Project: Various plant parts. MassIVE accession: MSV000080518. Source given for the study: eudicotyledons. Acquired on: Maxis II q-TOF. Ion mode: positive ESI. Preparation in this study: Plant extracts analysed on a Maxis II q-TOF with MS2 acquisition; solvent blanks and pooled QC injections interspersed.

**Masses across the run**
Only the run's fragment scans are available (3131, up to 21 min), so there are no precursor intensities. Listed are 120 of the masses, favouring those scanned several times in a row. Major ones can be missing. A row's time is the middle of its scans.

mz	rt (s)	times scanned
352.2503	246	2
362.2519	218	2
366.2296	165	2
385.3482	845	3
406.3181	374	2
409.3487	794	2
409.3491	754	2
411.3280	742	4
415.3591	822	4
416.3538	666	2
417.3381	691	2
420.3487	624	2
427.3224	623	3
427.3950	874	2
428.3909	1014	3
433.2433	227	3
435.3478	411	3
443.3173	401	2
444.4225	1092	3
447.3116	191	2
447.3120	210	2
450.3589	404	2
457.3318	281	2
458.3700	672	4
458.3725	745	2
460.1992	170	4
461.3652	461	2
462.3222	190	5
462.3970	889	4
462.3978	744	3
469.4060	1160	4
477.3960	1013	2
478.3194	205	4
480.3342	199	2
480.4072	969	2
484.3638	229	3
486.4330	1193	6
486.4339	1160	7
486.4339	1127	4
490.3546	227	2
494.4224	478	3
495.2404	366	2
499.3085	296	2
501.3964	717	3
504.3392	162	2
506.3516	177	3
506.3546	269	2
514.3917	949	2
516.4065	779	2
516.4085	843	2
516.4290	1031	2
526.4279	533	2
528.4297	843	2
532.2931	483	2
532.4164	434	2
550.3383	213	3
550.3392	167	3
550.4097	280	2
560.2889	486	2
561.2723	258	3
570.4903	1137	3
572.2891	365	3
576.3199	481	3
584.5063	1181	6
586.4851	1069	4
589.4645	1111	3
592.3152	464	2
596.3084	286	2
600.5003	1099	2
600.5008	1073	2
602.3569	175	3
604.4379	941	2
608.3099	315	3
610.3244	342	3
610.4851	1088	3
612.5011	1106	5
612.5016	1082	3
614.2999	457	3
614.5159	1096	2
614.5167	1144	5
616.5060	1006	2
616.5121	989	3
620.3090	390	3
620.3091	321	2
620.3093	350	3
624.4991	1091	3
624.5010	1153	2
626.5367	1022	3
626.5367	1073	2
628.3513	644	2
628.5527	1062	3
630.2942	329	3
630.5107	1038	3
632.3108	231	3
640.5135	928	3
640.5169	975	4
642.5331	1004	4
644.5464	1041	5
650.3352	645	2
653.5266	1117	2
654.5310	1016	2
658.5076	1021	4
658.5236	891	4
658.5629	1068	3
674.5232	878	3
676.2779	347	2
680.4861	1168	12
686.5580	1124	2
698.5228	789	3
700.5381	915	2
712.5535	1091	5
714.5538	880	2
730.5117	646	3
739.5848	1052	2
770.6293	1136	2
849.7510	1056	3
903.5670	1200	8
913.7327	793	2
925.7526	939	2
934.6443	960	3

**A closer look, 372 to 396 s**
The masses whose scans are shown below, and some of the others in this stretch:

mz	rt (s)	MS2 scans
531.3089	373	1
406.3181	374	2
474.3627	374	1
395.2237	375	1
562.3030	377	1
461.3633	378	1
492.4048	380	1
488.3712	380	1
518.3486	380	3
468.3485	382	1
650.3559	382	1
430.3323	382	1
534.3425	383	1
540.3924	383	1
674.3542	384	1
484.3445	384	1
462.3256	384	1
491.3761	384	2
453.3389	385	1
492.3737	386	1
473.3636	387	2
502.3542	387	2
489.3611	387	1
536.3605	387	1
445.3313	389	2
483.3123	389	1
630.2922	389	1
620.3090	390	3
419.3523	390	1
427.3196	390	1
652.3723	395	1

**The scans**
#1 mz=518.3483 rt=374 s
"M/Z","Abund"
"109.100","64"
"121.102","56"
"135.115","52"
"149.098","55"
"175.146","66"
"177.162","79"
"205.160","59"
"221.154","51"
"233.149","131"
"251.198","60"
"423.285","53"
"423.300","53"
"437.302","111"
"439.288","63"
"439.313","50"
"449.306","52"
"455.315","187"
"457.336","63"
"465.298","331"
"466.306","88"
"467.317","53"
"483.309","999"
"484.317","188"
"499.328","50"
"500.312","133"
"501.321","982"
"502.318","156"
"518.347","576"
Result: Ion C30H48NO6+, likely [M+NH4]+ of C30H44O6; structure open.
Peaks:
109.100: C8H13+
221.154: C14H21O2+
455.315: C29H43O4+ (loss of CH5NO2)
465.298: C30H41O4+ (loss of 2 H2O + NH3)
483.309: C30H43O5+ (loss of H2O + NH3)
484.317: C30H44O5+•
500.312: C30H44O6+•
501.321: C30H45O6+ (loss of NH3)
502.318: C29H44NO6+ (loss of CH4)
518.347: precursor

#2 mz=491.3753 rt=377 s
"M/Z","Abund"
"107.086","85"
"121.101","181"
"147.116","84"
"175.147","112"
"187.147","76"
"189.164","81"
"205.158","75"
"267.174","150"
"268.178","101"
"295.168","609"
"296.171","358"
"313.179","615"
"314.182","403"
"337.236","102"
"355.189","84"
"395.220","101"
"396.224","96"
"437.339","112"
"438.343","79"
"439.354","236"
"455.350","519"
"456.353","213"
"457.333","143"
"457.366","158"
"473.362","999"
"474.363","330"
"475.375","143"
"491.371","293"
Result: The ion is C30H51O5+.

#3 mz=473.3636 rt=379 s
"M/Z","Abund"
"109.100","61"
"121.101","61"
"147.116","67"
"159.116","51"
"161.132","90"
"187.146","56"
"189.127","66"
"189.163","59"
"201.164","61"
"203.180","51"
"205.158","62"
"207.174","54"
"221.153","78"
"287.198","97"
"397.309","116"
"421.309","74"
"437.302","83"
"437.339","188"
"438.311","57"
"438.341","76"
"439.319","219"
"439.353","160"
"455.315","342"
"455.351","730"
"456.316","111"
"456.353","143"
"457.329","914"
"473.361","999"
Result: Ion formula probably C30H49O4+.
Peaks:
147.116: C11H15+
159.116: C12H15+
189.127: C13H17O+
201.164: C15H21+
205.158: C14H21O+
207.174: C14H23O+
221.153: C14H21O2+
397.309: C27H41O2+ (loss of C3H8O2)
421.309: C29H41O2+
437.339: C30H45O2+ (loss of 2 H2O)
439.319: C29H43O3+
455.351: C30H47O3+ (loss of H2O)
457.329: C29H45O4+ (loss of CH4)
473.361: precursor

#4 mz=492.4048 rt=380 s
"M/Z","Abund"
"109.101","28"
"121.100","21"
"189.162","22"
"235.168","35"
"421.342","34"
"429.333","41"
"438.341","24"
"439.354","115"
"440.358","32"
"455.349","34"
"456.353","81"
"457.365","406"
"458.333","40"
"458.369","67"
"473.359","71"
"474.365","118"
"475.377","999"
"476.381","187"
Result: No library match. Formula candidates: C28H55NNaO4+, score 0.09. Neutral losses: NH3 to 475.377, H2O + NH3 to 457.365.

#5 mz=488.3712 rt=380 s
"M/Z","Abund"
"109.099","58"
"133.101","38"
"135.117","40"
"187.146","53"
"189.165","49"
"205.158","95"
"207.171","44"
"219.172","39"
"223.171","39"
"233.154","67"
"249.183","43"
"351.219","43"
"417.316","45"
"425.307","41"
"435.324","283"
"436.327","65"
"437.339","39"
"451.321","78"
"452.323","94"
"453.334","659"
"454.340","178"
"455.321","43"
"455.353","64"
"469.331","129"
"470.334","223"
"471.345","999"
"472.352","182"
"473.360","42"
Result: Ion C30H50NO4+, likely [M+NH4]+ of C30H46O4; structure open.
Peaks:
205.158: C14H21O+
233.154: C15H21O2+
417.316: C30H41O+
425.307: C28H41O3+
435.324: C30H43O2+ (loss of 2 H2O + NH3)
453.334: C30H45O3+ (loss of H2O + NH3)
471.345: C30H47O4+ (loss of NH3)
472.352: C30H48O4+•

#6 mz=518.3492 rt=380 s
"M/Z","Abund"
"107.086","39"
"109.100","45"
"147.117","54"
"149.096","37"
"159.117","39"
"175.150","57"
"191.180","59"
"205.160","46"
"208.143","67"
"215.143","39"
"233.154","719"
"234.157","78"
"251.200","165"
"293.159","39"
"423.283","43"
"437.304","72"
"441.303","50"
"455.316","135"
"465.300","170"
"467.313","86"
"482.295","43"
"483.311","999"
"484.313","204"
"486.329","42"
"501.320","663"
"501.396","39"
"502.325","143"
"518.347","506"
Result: Ion C30H48NO6+, likely [M+NH4]+ of C30H44O6; structure open.
Peaks:
109.100: C8H13+
147.117: C11H15+
233.154: C15H21O2+
251.200: C16H27O2+
437.304: C29H41O3+
455.316: C29H43O4+ (loss of CH5NO2)
465.300: C30H41O4+ (loss of 2 H2O + NH3)
483.311: C30H43O5+ (loss of H2O + NH3)
501.320: C30H45O6+ (loss of NH3)
518.347: precursor

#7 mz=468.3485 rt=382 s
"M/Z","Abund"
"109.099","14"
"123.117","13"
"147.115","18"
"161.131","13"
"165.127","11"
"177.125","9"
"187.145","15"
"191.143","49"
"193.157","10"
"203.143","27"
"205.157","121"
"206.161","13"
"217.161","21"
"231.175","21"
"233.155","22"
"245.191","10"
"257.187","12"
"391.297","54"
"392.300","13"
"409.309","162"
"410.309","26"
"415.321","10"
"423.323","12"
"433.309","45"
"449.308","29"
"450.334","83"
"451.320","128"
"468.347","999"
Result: Ion formula probably C30H46NO3+.
Peaks:
165.127: C11H17O+
191.143: C13H19O+
203.143: C14H19O+
205.157: C14H21O+
231.175: C16H23O+
245.191: C17H25O+
409.309: C28H41O2+ (loss of C2H5NO)
415.321: C27H43O3+ (loss of C3H3N)
423.323: C29H43O2+ (loss of CH3NO)
433.309: C30H41O2+ (loss of H2O + NH3)
450.334: C30H44NO2+ (loss of H2O)
451.320: C30H43O3+ (loss of NH3)
468.347: precursor

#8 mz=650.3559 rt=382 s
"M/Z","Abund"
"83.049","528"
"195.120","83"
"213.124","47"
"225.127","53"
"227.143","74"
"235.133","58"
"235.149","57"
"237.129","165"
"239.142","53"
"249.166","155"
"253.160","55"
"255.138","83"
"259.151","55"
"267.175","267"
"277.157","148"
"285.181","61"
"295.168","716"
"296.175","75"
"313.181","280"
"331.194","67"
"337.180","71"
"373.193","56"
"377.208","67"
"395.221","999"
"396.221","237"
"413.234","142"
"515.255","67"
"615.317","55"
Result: Ion C34H52NO11+, likely [M+NH4]+ of C34H48O11; structure open.
Possible structures for C34H48O11 [M+NH4]+ (probability):
CC=C(C)C(=O)OC1CC2C(C3C4(C)OC(O)C13C(OC(C)=O)C1C(OC(C)=O)C(C)CC1(OC(=O)C(C)=CC)C4O)C2(C)C: 0.13
none of these: 0.87
Peaks:
83.049: C5H7O+
225.127: C16H17O+
227.143: C16H19O+
235.133: C14H19O3+
235.149: C18H19+
239.142: C17H19O+
253.160: C18H21O+
255.138: C17H19O2+
267.175: C19H23O+
295.168: C20H23O2+
313.181: C20H25O3+
337.180: C22H25O3+
395.221: C25H31O4+
413.234: C25H33O5+
615.317: C34H47O10+ (loss of H2O + NH3)

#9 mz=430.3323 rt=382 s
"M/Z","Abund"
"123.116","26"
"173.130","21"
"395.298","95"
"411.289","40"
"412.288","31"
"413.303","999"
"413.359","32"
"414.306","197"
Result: Ion C27H44NO3+, likely [M+NH4]+ of C27H40O3; structure open.
Peaks:
413.303: C27H41O3+ (loss of NH3)

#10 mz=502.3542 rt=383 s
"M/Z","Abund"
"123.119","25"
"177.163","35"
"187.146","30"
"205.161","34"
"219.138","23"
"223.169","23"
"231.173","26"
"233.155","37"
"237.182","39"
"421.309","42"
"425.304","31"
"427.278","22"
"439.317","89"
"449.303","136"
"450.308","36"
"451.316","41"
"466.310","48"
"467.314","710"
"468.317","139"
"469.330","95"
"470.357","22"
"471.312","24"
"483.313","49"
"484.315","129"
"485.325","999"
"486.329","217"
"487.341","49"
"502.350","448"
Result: Ion C30H48NO5+, likely [M+NH4]+ of C30H44O5; structure open.
Peaks:
421.309: C29H41O2+
449.303: C30H41O3+ (loss of 2 H2O + NH3)
467.314: C30H43O4+ (loss of H2O + NH3)
485.325: C30H45O5+ (loss of NH3)
502.350: precursor

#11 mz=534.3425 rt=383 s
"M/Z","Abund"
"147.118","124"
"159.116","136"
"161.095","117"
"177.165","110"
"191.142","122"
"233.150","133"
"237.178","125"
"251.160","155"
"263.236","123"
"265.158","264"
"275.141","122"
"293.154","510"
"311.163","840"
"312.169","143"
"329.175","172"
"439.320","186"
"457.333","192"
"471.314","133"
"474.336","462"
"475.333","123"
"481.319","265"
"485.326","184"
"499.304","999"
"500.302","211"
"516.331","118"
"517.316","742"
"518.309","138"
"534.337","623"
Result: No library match. Formula: undetermined. Neutral losses: NH3 to 517.316, H2O to 516.331, H2O + NH3 to 499.304. Low-mass fragments fit 159.116 C12H15+, 147.118 C11H15+.

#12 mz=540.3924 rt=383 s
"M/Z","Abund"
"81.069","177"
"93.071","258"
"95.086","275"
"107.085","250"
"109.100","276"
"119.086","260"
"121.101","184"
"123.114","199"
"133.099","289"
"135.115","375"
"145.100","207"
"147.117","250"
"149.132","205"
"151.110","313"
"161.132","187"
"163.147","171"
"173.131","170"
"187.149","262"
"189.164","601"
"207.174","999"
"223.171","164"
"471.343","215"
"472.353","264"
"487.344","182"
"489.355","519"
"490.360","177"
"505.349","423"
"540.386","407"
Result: Ion C30H54NO7+, likely [M+NH4]+ of C30H50O7; structure open.

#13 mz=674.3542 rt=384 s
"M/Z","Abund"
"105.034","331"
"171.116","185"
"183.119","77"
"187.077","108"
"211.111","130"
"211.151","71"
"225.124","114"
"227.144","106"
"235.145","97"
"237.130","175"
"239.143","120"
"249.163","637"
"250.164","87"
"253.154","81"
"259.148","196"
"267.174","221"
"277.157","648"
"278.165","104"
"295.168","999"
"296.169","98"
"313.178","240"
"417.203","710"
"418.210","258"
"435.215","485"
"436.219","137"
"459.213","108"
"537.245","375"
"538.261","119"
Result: Ion formula probably C36H52NO11+.
Possible structures for C36H48O11 [M+NH4]+ (probability):
CC(=O)OC1CC(C)(C)CC2C1(OC(C)=O)CC1(C)C(OC(C)=O)C3C(OC(=O)c4ccccc4)C(C)CC3(O)C(OC(C)=O)C21C: 0.10
none of these: 0.90
Peaks:
105.034: C7H5O+
171.116: C13H15+
211.111: C15H15O+
227.144: C16H19O+
239.143: C17H19O+
249.163: C19H21+
259.148: C20H19+
267.174: C19H23O+
277.157: C20H21O+
278.165: C20H22O+•
295.168: C20H23O2+
313.178: C20H25O3+
435.215: C27H31O5+

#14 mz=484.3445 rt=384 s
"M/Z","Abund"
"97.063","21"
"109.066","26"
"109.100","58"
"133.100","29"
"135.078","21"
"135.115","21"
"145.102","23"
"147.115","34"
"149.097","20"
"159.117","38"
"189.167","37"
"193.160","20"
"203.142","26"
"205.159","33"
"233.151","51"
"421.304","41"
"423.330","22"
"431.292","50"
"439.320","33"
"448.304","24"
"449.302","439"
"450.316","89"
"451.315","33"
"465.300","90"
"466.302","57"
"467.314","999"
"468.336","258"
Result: The ion is C30H46NO4+.
Peaks:
431.292: C30H39O2+ (loss of 2 H2O + NH3)
467.314: C30H43O4+ (loss of NH3)

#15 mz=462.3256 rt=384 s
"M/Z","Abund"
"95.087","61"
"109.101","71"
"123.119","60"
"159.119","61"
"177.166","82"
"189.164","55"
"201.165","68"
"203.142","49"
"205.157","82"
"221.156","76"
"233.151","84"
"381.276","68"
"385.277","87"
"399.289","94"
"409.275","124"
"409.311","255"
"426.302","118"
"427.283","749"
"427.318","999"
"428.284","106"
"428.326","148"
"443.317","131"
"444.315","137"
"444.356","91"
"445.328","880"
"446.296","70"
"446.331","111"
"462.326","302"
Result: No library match. Formula: undetermined. Neutral losses: 2 H2O to 426.302. Low-mass fragments fit 109.101 C8H13+.

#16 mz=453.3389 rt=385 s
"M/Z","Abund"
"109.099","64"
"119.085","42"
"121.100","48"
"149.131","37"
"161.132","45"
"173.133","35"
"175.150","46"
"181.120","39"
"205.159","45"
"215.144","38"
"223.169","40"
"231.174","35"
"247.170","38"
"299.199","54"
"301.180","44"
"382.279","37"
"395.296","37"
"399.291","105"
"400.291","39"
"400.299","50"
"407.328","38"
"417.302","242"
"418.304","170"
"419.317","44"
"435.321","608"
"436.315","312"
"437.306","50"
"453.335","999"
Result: Ion formula probably C30H45O3+.

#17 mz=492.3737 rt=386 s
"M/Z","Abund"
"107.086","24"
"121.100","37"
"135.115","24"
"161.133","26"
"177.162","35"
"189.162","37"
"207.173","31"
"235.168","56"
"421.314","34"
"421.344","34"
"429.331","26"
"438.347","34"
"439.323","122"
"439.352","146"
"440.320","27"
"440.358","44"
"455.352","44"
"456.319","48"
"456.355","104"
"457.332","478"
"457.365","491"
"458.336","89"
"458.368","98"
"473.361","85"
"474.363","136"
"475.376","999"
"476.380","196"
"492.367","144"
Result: Ion formula probably C26H54NO5S+. Some main peaks are unassigned, so the spectrum may be mixed.

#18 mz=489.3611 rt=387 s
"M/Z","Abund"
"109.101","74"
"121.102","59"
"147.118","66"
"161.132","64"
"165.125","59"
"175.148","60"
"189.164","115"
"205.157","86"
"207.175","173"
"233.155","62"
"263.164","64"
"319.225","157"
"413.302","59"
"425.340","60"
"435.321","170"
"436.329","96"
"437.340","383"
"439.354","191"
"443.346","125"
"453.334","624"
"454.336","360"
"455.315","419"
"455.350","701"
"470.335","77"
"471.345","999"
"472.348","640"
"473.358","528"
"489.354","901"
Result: The ion is C30H49O5+.

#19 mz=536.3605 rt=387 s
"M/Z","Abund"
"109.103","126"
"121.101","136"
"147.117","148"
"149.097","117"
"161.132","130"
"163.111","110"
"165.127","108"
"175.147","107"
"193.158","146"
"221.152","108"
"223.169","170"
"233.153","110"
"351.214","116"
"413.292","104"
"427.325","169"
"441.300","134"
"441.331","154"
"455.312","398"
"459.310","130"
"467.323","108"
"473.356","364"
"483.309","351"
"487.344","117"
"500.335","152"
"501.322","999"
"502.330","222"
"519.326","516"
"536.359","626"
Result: Ion formula probably C30H50NO7+.
Peaks:
147.117: C11H15+
149.097: C10H13O+
163.111: C11H15O+
165.127: C11H17O+
193.158: C13H21O+
223.169: C14H23O2+
233.153: C15H21O2+
441.300: C28H41O4+
459.310: C28H43O5+ (loss of C2H7NO2)
467.323: C26H45NO6+•
483.309: C30H43O5+ (loss of 2 H2O + NH3)
500.335: C30H46NO5+ (loss of 2 H2O)
501.322: C30H45O6+ (loss of H2O + NH3)
502.330: C30H46O6+•
536.359: precursor

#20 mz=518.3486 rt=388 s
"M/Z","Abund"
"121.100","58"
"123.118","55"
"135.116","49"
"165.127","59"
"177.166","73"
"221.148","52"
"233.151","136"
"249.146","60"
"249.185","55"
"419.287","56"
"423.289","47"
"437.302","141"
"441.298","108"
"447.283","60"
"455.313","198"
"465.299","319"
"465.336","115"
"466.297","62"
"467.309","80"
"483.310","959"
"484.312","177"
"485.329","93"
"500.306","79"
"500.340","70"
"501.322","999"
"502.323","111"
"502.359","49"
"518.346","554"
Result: The ion is C30H48NO6+. A better scan would help confirm this.
Peaks:
165.127: C11H17O+
249.185: C16H25O2+
423.289: C28H39O3+
441.298: C28H41O4+ (loss of C2H7NO2)
465.299: C30H41O4+ (loss of 2 H2O + NH3)
466.297: C29H40NO4+
483.310: C30H43O5+ (loss of H2O + NH3)
501.322: C30H45O6+ (loss of NH3)
518.346: precursor

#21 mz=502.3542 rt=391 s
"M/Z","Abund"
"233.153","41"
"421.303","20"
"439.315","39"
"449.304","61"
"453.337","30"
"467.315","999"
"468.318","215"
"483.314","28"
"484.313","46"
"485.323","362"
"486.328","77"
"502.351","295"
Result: Ion C30H48NO5+, likely [M+NH4]+ of C30H44O5; structure open.
Peaks:
233.153: C15H21O2+
449.304: C30H41O3+ (loss of 2 H2O + NH3)
467.315: C30H43O4+ (loss of H2O + NH3)
485.323: C30H45O5+ (loss of NH3)
502.351: precursor

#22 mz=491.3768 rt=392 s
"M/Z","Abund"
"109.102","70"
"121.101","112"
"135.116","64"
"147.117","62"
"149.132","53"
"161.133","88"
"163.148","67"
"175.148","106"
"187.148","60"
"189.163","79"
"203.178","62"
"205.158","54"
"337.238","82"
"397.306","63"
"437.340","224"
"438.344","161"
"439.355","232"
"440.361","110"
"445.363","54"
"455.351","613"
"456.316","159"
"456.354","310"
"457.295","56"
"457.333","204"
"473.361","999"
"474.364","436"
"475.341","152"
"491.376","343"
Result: Ion formula probably C30H51O5+.
Peaks:
109.102: C8H13+
147.117: C11H15+
187.148: C14H19+
205.158: C14H21O+
337.238: C20H33O4+
437.340: C30H45O2+ (loss of 3 H2O)
455.351: C30H47O3+ (loss of 2 H2O)
457.333: C29H45O4+
473.361: C30H49O4+ (loss of H2O)
475.341: C29H47O5+ (loss of CH4)
491.376: precursor

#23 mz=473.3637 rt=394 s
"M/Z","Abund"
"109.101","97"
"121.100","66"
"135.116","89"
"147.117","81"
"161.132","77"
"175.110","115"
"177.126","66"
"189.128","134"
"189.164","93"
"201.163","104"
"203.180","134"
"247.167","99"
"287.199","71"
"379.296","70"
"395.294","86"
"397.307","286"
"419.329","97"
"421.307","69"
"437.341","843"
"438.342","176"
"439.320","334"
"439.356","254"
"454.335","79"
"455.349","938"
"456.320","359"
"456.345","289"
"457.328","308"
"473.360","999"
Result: The ion is C30H49O4+. A better scan would help confirm this.
Possible structures for C30H48O4 [M+H]+ (probability):
Triptotriterpenic acid A, CC1(C(=O)O)CC(O)C2(C)CCC3(C)C(=CCC4C5(C)CCC(O)C(C)(C)C5CCC43C)C2C1: 0.17
Echinocystic acid, CC1(C)CCC2(C(=O)O)C(O)CC3(C)C(=CCC4C5(C)CCC(O)C(C)(C)C5CCC43C)C2C1: 0.15
oleanderolide, CC1(C)CCC23CCC4(C)C5(C)CCC6C(C)(C)C(O)CCC6(C)C5CC(O)C4(OC2=O)C3C1: 0.04
none of these: 0.64
Peaks:
109.101: C8H13+
147.117: C11H15+
177.126: C12H17O+
189.128: C13H17O+
201.163: C15H21+
395.294: C27H39O2+
419.329: C30H43O+ (loss of 3 H2O)
437.341: C30H45O2+ (loss of 2 H2O)
439.320: C29H43O3+
455.349: C30H47O3+ (loss of H2O)
473.360: precursor

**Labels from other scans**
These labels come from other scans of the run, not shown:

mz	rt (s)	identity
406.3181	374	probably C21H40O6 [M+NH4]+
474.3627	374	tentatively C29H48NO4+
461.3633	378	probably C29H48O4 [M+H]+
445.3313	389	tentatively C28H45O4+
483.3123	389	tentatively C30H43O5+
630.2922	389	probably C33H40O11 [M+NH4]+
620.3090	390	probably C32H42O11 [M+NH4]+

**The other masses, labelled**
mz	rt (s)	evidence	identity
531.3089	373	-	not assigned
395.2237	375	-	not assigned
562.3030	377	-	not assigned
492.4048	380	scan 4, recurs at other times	not assigned (perhaps background, or a peak's tail)
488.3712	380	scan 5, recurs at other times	probably C30H46O4 [M+NH4]+ (perhaps background, or a peak's tail)
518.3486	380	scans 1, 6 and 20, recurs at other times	probably C30H44O6 [M+NH4]+ (perhaps background, or a peak's tail)
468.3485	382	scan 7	tentatively C30H46NO3+
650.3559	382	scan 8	probably C34H48O11 [M+NH4]+
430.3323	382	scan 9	probably C27H40O3 [M+NH4]+
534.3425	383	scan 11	not assigned
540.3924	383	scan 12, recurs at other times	probably C30H50O7 [M+NH4]+ (perhaps background, or a peak's tail)
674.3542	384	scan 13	tentatively C36H52NO11+
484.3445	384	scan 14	C30H46NO4+
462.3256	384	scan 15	not assigned
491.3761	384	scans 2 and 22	probably C30H51O5+
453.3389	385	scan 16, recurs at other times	tentatively C30H45O3+ (perhaps background, or a peak's tail)
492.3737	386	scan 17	tentatively C26H54NO5S+ (the spectrum may be mixed)
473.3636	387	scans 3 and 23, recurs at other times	tentatively C30H49O4+ (perhaps background, or a peak's tail)
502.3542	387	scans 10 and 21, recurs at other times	probably C30H44O5 [M+NH4]+ (perhaps background, or a peak's tail)
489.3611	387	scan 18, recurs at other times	probably C30H49O5+ (perhaps background, or a peak's tail)
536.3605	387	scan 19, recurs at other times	tentatively C30H50NO7+ (perhaps background, or a peak's tail)
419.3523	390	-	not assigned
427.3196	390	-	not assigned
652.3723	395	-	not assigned